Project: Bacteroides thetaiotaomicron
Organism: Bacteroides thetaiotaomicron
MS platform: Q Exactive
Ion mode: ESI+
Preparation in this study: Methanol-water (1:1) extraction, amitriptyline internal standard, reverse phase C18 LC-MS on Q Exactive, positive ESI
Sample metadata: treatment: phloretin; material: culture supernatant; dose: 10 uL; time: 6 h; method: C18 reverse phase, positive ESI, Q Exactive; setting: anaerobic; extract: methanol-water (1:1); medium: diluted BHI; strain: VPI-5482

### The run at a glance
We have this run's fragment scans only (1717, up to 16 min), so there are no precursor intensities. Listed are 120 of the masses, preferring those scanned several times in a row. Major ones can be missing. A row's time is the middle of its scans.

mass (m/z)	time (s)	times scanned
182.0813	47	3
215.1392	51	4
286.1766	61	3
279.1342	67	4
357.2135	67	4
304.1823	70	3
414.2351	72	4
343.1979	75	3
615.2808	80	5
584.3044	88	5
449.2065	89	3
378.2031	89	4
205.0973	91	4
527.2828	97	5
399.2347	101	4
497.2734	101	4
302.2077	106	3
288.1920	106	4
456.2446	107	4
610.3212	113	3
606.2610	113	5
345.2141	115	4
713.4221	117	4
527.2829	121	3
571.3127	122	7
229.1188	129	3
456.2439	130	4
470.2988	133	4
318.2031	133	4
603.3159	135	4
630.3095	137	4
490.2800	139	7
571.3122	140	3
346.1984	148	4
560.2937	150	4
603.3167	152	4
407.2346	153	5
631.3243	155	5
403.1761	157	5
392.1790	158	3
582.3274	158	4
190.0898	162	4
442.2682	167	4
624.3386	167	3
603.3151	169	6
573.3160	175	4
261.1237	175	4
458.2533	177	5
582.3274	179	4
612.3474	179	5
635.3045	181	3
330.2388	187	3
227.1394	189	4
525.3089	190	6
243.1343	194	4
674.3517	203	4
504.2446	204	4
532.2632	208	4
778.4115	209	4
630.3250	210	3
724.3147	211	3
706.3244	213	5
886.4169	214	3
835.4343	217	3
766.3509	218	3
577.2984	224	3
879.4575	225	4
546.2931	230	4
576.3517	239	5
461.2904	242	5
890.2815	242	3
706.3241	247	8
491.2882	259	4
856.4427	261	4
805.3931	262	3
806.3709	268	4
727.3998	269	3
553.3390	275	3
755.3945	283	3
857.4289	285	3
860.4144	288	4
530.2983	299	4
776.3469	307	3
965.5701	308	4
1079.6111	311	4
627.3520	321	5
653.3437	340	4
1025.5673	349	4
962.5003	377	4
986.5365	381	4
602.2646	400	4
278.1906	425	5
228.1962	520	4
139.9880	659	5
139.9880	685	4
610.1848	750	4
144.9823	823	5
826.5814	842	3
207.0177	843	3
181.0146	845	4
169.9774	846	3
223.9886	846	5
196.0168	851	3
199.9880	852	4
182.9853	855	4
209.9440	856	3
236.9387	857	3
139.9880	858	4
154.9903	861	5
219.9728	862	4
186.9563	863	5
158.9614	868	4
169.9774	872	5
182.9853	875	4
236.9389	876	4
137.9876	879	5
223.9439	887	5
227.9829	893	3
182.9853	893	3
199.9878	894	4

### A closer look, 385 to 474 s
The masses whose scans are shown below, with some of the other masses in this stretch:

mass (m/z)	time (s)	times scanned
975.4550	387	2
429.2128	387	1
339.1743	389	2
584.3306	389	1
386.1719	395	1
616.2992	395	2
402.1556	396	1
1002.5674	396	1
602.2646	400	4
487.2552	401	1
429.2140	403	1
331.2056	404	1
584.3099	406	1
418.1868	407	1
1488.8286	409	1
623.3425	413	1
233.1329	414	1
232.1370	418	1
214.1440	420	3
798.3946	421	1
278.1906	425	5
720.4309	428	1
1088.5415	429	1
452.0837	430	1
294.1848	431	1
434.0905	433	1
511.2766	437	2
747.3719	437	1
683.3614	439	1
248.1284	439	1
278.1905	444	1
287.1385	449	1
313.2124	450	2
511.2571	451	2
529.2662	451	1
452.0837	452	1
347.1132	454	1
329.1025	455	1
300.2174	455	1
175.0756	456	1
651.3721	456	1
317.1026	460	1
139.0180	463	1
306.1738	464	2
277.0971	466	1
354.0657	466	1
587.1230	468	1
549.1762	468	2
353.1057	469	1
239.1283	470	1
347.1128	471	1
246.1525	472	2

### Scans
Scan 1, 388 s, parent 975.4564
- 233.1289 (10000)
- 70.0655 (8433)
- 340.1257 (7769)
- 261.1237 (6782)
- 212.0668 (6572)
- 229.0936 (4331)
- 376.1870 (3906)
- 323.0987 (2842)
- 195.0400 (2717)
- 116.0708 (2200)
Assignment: Ion C47H63N10O13+, likely [M+H]+ of C47H62N10O13; structure open. Class: Polypeptides.
Annotated peaks:
- 70.0655 = C4H8N+
- 116.0708 = C5H10NO2+
- 195.0400 = C8H7N2O4+
- 212.0668 = C8H10N3O4+
- 229.0936 = C8H13N4O4+
- 233.1289 = C13H17N2O2+
- 261.1237 = C14H17N2O3+

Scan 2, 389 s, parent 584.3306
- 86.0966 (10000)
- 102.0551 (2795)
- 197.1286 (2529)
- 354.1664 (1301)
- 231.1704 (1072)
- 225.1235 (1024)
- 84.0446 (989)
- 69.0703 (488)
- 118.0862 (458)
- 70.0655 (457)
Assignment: Ion C27H46N5O9+, likely [M+H]+ of C27H45N5O9; structure open.
Annotated peaks:
- 69.0703 = C5H9+
- 70.0655 = C4H8N+
- 84.0446 = C4H6NO+
- 86.0966 = C5H12N+
- 102.0551 = C4H8NO2+
- 118.0862 = C5H12NO2+
- 197.1286 = C10H17N2O2+
- 225.1235 = C11H17N2O3+
- 231.1704 = C11H23N2O3+
- 354.1664 = C16H24N3O6+
Ranked candidates for C27H45N5O9 [M+H]+:
- 15% CCC(C)C(NC(=O)C1CCC(=O)N1)C(=O)NC(CCC(=O)O)C(=O)NC(C(=O)NC(C(=O)O)C(C)C)C(C)CC (in silico)
- 85% something else

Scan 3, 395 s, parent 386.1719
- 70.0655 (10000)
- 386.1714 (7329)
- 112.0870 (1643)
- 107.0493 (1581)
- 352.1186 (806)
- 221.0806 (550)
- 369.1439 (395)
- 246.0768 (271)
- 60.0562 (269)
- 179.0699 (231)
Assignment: Formula candidates: C20H24N3O5+ 0.84. The first would be C20H23N3O5 as [M+H]+. If C20H24N3O5+: assigned ions: 221.0806 C12H13O4+, 112.0870 C5H10N3+, 107.0493 C7H7O+, 70.0655 C4H8N+. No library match.

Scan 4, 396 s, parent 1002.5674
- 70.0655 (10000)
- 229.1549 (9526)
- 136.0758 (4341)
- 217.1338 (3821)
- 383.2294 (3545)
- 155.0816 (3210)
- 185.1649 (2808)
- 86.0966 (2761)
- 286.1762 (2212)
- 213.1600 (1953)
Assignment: Ion formula probably C52H76N9O11+.
Annotated peaks:
- 70.0655 = C4H8N+
- 86.0966 = C5H12N+
- 136.0758 = C8H10NO+
- 155.0816 = C7H11N2O2+
- 185.1649 = C10H21N2O+
- 213.1600 = C11H21N2O2+
- 217.1338 = C13H17N2O+
- 229.1549 = C11H21N2O3+
- 286.1762 = C13H24N3O4+

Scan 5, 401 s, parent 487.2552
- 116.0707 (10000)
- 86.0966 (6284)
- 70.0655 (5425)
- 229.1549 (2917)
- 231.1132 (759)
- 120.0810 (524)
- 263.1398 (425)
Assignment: Ion formula probably C25H35N4O6+.
Annotated peaks:
- 70.0655 = C4H8N+
- 86.0966 = C5H12N+
- 116.0707 = C5H10NO2+
- 120.0810 = C8H10N+
- 229.1549 = C11H21N2O3+
- 231.1132 = C13H15N2O2+
- 263.1398 = C14H19N2O3+
Ranked candidates for C25H34N4O6 [M+H]+:
- 14% CC(C)CC(NC(=O)C(Cc1ccccc1)NC(=O)C1CCC(=O)N1)C(=O)N1CCCC1C(=O)O (in silico)
- 86% something else

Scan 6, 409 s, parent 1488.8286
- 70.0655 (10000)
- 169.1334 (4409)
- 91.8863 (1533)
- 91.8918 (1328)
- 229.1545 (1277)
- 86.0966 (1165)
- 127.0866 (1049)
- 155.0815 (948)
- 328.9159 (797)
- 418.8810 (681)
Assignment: By mass alone: 169.1334 C9H17N2O+, 155.0815 C7H11N2O2+, 127.0866 C6H11N2O+, 86.0966 C5H12N+, 70.0655 C4H8N+. Possible markers: 70.0655 (proline immonium). No confident formula. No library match.

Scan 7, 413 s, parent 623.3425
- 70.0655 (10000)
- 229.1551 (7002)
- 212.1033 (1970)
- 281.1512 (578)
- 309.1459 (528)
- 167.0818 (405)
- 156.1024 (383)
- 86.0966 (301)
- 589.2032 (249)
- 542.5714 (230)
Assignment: Ion formula probably C29H47N6O9+.
Annotated peaks:
- 70.0655 = C4H8N+
- 167.0818 = C8H11N2O2+
- 212.1033 = C9H14N3O3+
- 229.1551 = C11H21N2O3+
- 281.1512 = C15H17N6+

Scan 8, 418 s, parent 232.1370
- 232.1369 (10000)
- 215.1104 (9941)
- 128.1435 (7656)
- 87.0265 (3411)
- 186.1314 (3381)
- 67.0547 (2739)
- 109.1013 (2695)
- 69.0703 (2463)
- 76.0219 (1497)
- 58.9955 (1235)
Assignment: Likely 2-heptyl-1,3-thiazolidine-4-carboxylic acid, CCCCCCCC1NC(C(=O)O)CS1 (C11H21NO2S, [M+H]+). Class: Carboxylic acids and derivatives.
Annotated peaks:
- 58.9955 = C2H3S+
- 67.0547 = C5H7+
- 69.0703 = C5H9+
- 76.0219 = C2H6NS+
- 87.0265 = C4H7S+
- 109.1013 = C8H13+
- 128.1435 = C8H18N+
- 186.1314 = C10H20NS+ (loss of CH2O2)
- 215.1104 = C11H19O2S+ (loss of NH3)
- 232.1369 = C11H22NO2S+ (precursor)
Ranked candidates for C11H21NO2S [M+H]+:
- 71% 2-heptyl-1,3-thiazolidine-4-carboxylic acid, CCCCCCCC1NC(C(=O)O)CS1
- 3% 2-heptan-3-yl-1,3-thiazolidine-4-carboxylic acid, CCCCC(CC)C1NC(C(=O)O)CS1
- 26% something else

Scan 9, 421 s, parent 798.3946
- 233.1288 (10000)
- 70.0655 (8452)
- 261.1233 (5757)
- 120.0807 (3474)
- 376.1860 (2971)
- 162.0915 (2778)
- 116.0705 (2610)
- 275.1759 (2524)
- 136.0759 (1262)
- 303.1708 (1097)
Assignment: Ion formula probably C40H56N5O12+.
Annotated peaks:
- 70.0655 = C4H8N+
- 116.0705 = C5H10NO2+
- 120.0807 = C8H10N+
- 136.0759 = C8H10NO+
- 162.0915 = C10H12NO+
- 233.1288 = C13H17N2O2+
- 261.1233 = C14H17N2O3+
- 275.1759 = C16H23N2O2+
- 303.1708 = C17H23N2O3+
- 376.1860 = C19H26N3O5+

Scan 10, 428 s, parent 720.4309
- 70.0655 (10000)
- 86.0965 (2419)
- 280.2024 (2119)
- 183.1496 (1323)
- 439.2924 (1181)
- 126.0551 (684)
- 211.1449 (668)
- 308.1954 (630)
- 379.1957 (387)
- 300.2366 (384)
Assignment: Ion C35H58N7O9+, likely [M+H]+ of C35H57N7O9; structure open. A better scan would help confirm this.
Annotated peaks:
- 70.0655 = C4H8N+
- 86.0965 = C5H12N+
- 126.0551 = C6H8NO2+
- 183.1496 = C10H19N2O+
- 211.1449 = C11H19N2O2+
- 280.2024 = C15H26N3O2+
- 439.2924 = C22H39N4O5+

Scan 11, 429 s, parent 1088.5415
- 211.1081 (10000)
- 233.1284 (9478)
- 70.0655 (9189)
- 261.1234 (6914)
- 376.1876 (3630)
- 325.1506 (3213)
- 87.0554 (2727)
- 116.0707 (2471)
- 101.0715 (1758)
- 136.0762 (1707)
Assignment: Ion formula probably C53H74N11O14+.
Annotated peaks:
- 70.0655 = C4H8N+
- 87.0554 = C3H7N2O+
- 101.0715 = C4H9N2O+
- 116.0707 = C5H10NO2+
- 136.0762 = C8H10NO+
- 211.1081 = C10H15N2O3+
- 233.1284 = C13H17N2O2+
- 261.1234 = C14H17N2O3+

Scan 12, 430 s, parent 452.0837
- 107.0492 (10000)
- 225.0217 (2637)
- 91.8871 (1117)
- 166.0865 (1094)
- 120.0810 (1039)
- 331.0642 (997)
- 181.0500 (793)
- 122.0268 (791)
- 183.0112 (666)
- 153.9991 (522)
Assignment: Formula candidates: C20H22NO7S2+ 0.85. If C20H22NO7S2+: assigned ions: 331.0642 C17H15O5S+, 225.0217 C10H9O4S+, 183.0112 C8H7O3S+, 181.0500 C9H9O4+, 166.0865 C9H12NO2+, 122.0268 C3H8NO2S+, 120.0810 C8H10N+, 107.0492 C7H7O+. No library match.

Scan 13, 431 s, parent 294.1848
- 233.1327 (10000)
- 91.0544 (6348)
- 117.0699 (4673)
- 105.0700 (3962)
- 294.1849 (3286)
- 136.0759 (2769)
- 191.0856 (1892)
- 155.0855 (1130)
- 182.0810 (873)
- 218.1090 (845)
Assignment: Likely Amitriptylinoxide, C[N+](C)([O-])CCC=C1c2ccccc2CCc2ccccc21 (C20H23NO, [M+H]+). Class: Dibenzocycloheptenes.
Annotated peaks:
- 91.0544 = C7H7+ benzyl/tropylium
- 105.0700 = C8H9+
- 117.0699 = C9H9+
- 136.0759 = C8H10NO+
- 155.0855 = C12H11+
- 191.0856 = C15H11+
- 233.1327 = C18H17+ (loss of C2H7NO)
- 294.1849 = C20H24NO+ (precursor)
Ranked candidates for C20H23NO [M+H]+:
- 80% Amitriptylinoxide, C[N+](C)([O-])CCC=C1c2ccccc2CCc2ccccc21
- 20% something else

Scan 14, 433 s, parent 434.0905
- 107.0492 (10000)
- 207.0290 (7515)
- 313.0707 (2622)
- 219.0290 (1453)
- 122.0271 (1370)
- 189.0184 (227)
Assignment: Ion C20H20NO8S+, likely [M+H]+ of C20H19NO8S; structure open.
Annotated peaks:
- 107.0492 = C7H7O+
- 122.0271 = C3H8NO2S+
- 207.0290 = C10H7O5+
- 219.0290 = C11H7O5+
- 313.0707 = C17H13O6+

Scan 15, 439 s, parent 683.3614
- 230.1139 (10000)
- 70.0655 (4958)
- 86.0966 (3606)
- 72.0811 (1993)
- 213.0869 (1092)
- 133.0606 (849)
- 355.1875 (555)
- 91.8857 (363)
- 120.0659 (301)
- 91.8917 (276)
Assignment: Ion formula probably C31H51N6O11+.
Annotated peaks:
- 70.0655 = C4H8N+
- 72.0811 = C4H10N+
- 86.0966 = C5H12N+
- 133.0606 = C4H9N2O3+
- 213.0869 = C9H13N2O4+
- 230.1139 = C9H16N3O4+

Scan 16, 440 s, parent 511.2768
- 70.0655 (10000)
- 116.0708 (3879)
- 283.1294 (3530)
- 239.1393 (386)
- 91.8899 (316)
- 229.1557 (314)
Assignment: Ion C24H39N4O8+, likely [M+H]+ of C24H38N4O8; structure open. A better scan would help confirm this.
Annotated peaks:
- 70.0655 = C4H8N+
- 116.0708 = C5H10NO2+
- 283.1294 = C13H19N2O5+

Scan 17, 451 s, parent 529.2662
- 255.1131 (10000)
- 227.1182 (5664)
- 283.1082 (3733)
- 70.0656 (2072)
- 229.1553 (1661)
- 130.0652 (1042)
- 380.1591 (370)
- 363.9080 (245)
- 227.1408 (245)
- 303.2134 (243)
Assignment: Ion formula probably C27H37N4O7+. This ion alone may not settle the call.
Annotated peaks:
- 70.0656 = C4H8N+
- 130.0652 = C9H8N+
- 227.1182 = C14H15N2O+
- 229.1553 = C11H21N2O3+
- 255.1131 = C15H15N2O2+
- 283.1082 = C16H15N2O3+

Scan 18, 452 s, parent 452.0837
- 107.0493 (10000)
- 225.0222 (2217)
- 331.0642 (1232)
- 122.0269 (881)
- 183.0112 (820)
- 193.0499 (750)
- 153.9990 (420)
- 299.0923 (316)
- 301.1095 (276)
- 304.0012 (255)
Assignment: Formula candidates: C20H22NO7S2+ 0.88. If C20H22NO7S2+: peaks explained: 331.0642 C17H15O5S+, 225.0222 C10H9O4S+, 193.0499 C10H9O4+, 183.0112 C8H7O3S+, 122.0269 C3H8NO2S+, 107.0493 C7H7O+. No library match.

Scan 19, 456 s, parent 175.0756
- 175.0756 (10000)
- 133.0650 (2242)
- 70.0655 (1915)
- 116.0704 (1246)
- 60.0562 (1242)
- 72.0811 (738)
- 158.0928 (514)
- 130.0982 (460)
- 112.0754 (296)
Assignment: Mass differences fit C2H2O to 133.0650. By mass alone: 112.0754 C6H10NO+, 72.0811 C4H10N+, 70.0655 C4H8N+. Possible markers: 70.0655 (proline immonium). No confident formula. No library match.

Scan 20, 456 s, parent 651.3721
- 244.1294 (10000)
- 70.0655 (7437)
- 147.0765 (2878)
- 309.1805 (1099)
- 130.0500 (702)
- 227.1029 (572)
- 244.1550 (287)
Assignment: Ion formula probably C31H51N6O9+.
Annotated peaks:
- 70.0655 = C4H8N+
- 130.0500 = C5H8NO3+
- 147.0765 = C5H11N2O3+
- 227.1029 = C10H15N2O4+
- 244.1294 = C10H18N3O4+
- 309.1805 = C16H25N2O4+

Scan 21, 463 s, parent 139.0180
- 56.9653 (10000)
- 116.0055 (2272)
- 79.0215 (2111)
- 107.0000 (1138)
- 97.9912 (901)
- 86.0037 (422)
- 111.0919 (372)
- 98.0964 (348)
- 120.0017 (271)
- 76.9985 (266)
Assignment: Likely calcium adduct ion: CaC4H7N2O+.

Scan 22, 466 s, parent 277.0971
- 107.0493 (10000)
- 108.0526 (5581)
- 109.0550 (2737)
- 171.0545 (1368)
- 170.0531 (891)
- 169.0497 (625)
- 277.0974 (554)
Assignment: By mass alone: 169.0497 C8H9O4+, 107.0493 C7H7O+. No confident formula. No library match.

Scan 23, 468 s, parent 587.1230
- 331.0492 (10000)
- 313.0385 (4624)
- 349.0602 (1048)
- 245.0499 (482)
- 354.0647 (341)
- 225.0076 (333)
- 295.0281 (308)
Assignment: Formula candidates: C18H28N4O16P+ 0.09. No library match.

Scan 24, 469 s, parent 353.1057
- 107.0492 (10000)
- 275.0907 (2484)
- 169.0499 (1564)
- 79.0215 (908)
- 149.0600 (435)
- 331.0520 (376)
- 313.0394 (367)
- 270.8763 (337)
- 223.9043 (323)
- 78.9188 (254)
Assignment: Formula candidates: C17H21O6S+ 0.87. The first would be C17H20O6S as [M+H]+. If C17H21O6S+: peaks explained: 275.0907 C15H15O5+, 169.0499 C8H9O4+, 149.0600 C9H9O2+, 107.0492 C7H7O+, 79.0215 C2H7OS+. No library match.

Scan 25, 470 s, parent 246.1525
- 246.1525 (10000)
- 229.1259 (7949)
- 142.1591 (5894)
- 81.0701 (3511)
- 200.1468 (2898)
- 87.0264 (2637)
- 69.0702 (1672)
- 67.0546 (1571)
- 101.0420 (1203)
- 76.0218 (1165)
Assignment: Likely 2-octyl-1,3-thiazolidine-4-carboxylic acid, CCCCCCCCC1NC(C(=O)O)CS1 (C12H23NO2S, [M+H]+). Class: Carboxylic acids and derivatives.
Annotated peaks:
- 67.0546 = C5H7+
- 69.0702 = C5H9+
- 76.0218 = C2H6NS+
- 81.0701 = C6H9+
- 87.0264 = C4H7S+
- 101.0420 = C5H9S+
- 142.1591 = C9H20N+
- 200.1468 = C11H22NS+ (loss of CH2O2)
- 229.1259 = C12H21O2S+ (loss of NH3)
- 246.1525 = C12H24NO2S+ (precursor)
Ranked candidates for C12H23NO2S [M+H]+:
- 70% 2-octyl-1,3-thiazolidine-4-carboxylic acid, CCCCCCCCC1NC(C(=O)O)CS1
- 30% something else

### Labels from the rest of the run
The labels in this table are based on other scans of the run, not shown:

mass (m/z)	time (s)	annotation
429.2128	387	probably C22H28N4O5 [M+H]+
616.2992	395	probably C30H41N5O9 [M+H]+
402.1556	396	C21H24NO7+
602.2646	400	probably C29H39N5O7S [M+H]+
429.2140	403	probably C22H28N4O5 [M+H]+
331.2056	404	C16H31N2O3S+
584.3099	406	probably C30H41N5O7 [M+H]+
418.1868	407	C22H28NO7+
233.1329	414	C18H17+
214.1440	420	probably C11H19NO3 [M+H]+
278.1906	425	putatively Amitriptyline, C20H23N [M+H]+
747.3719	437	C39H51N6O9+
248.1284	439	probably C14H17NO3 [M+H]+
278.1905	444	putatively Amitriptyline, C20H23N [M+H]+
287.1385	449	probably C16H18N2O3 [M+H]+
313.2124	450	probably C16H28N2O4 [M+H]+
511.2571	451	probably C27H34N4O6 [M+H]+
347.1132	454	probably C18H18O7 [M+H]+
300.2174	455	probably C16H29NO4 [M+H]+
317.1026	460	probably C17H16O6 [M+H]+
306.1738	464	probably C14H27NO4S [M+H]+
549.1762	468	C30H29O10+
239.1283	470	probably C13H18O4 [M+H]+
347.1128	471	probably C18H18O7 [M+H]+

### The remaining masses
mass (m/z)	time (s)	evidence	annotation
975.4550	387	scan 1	probably C47H62N10O13 [M+H]+
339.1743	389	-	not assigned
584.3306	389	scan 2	probably C27H45N5O9 [M+H]+
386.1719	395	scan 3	not assigned
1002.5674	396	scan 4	tentatively C52H76N9O11+
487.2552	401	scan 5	tentatively C25H35N4O6+
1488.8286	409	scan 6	not assigned
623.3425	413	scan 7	tentatively C29H47N6O9+
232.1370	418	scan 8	likely 2-heptyl-1,3-thiazolidine-4-carboxylic acid, C11H21NO2S [M+H]+
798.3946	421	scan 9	tentatively C40H56N5O12+
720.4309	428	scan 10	probably C35H57N7O9 [M+H]+
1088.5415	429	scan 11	tentatively C53H74N11O14+
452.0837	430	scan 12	not assigned
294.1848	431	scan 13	likely Amitriptylinoxide, C20H23NO [M+H]+
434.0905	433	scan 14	probably C20H19NO8S [M+H]+
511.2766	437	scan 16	probably C24H38N4O8 [M+H]+
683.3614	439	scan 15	tentatively C31H51N6O11+
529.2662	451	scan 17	tentatively C27H37N4O7+
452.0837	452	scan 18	not assigned
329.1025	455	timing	probably [M+H-H2O]+ of the molecule that gives 347.1132 (C18H18O7)
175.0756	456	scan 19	not assigned
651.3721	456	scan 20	tentatively C31H51N6O9+
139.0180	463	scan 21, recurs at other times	probably a calcium adduct ion (perhaps background, or a peak's tail)
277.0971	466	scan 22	not assigned
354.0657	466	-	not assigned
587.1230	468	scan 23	not assigned
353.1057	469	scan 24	not assigned
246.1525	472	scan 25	likely 2-octyl-1,3-thiazolidine-4-carboxylic acid, C12H23NO2S [M+H]+

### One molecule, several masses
- At 454 s, 2 masses probably come from one molecule, C18H18O7: 347.1132 [M+H]+ and 329.1025 [M+H-H2O]+.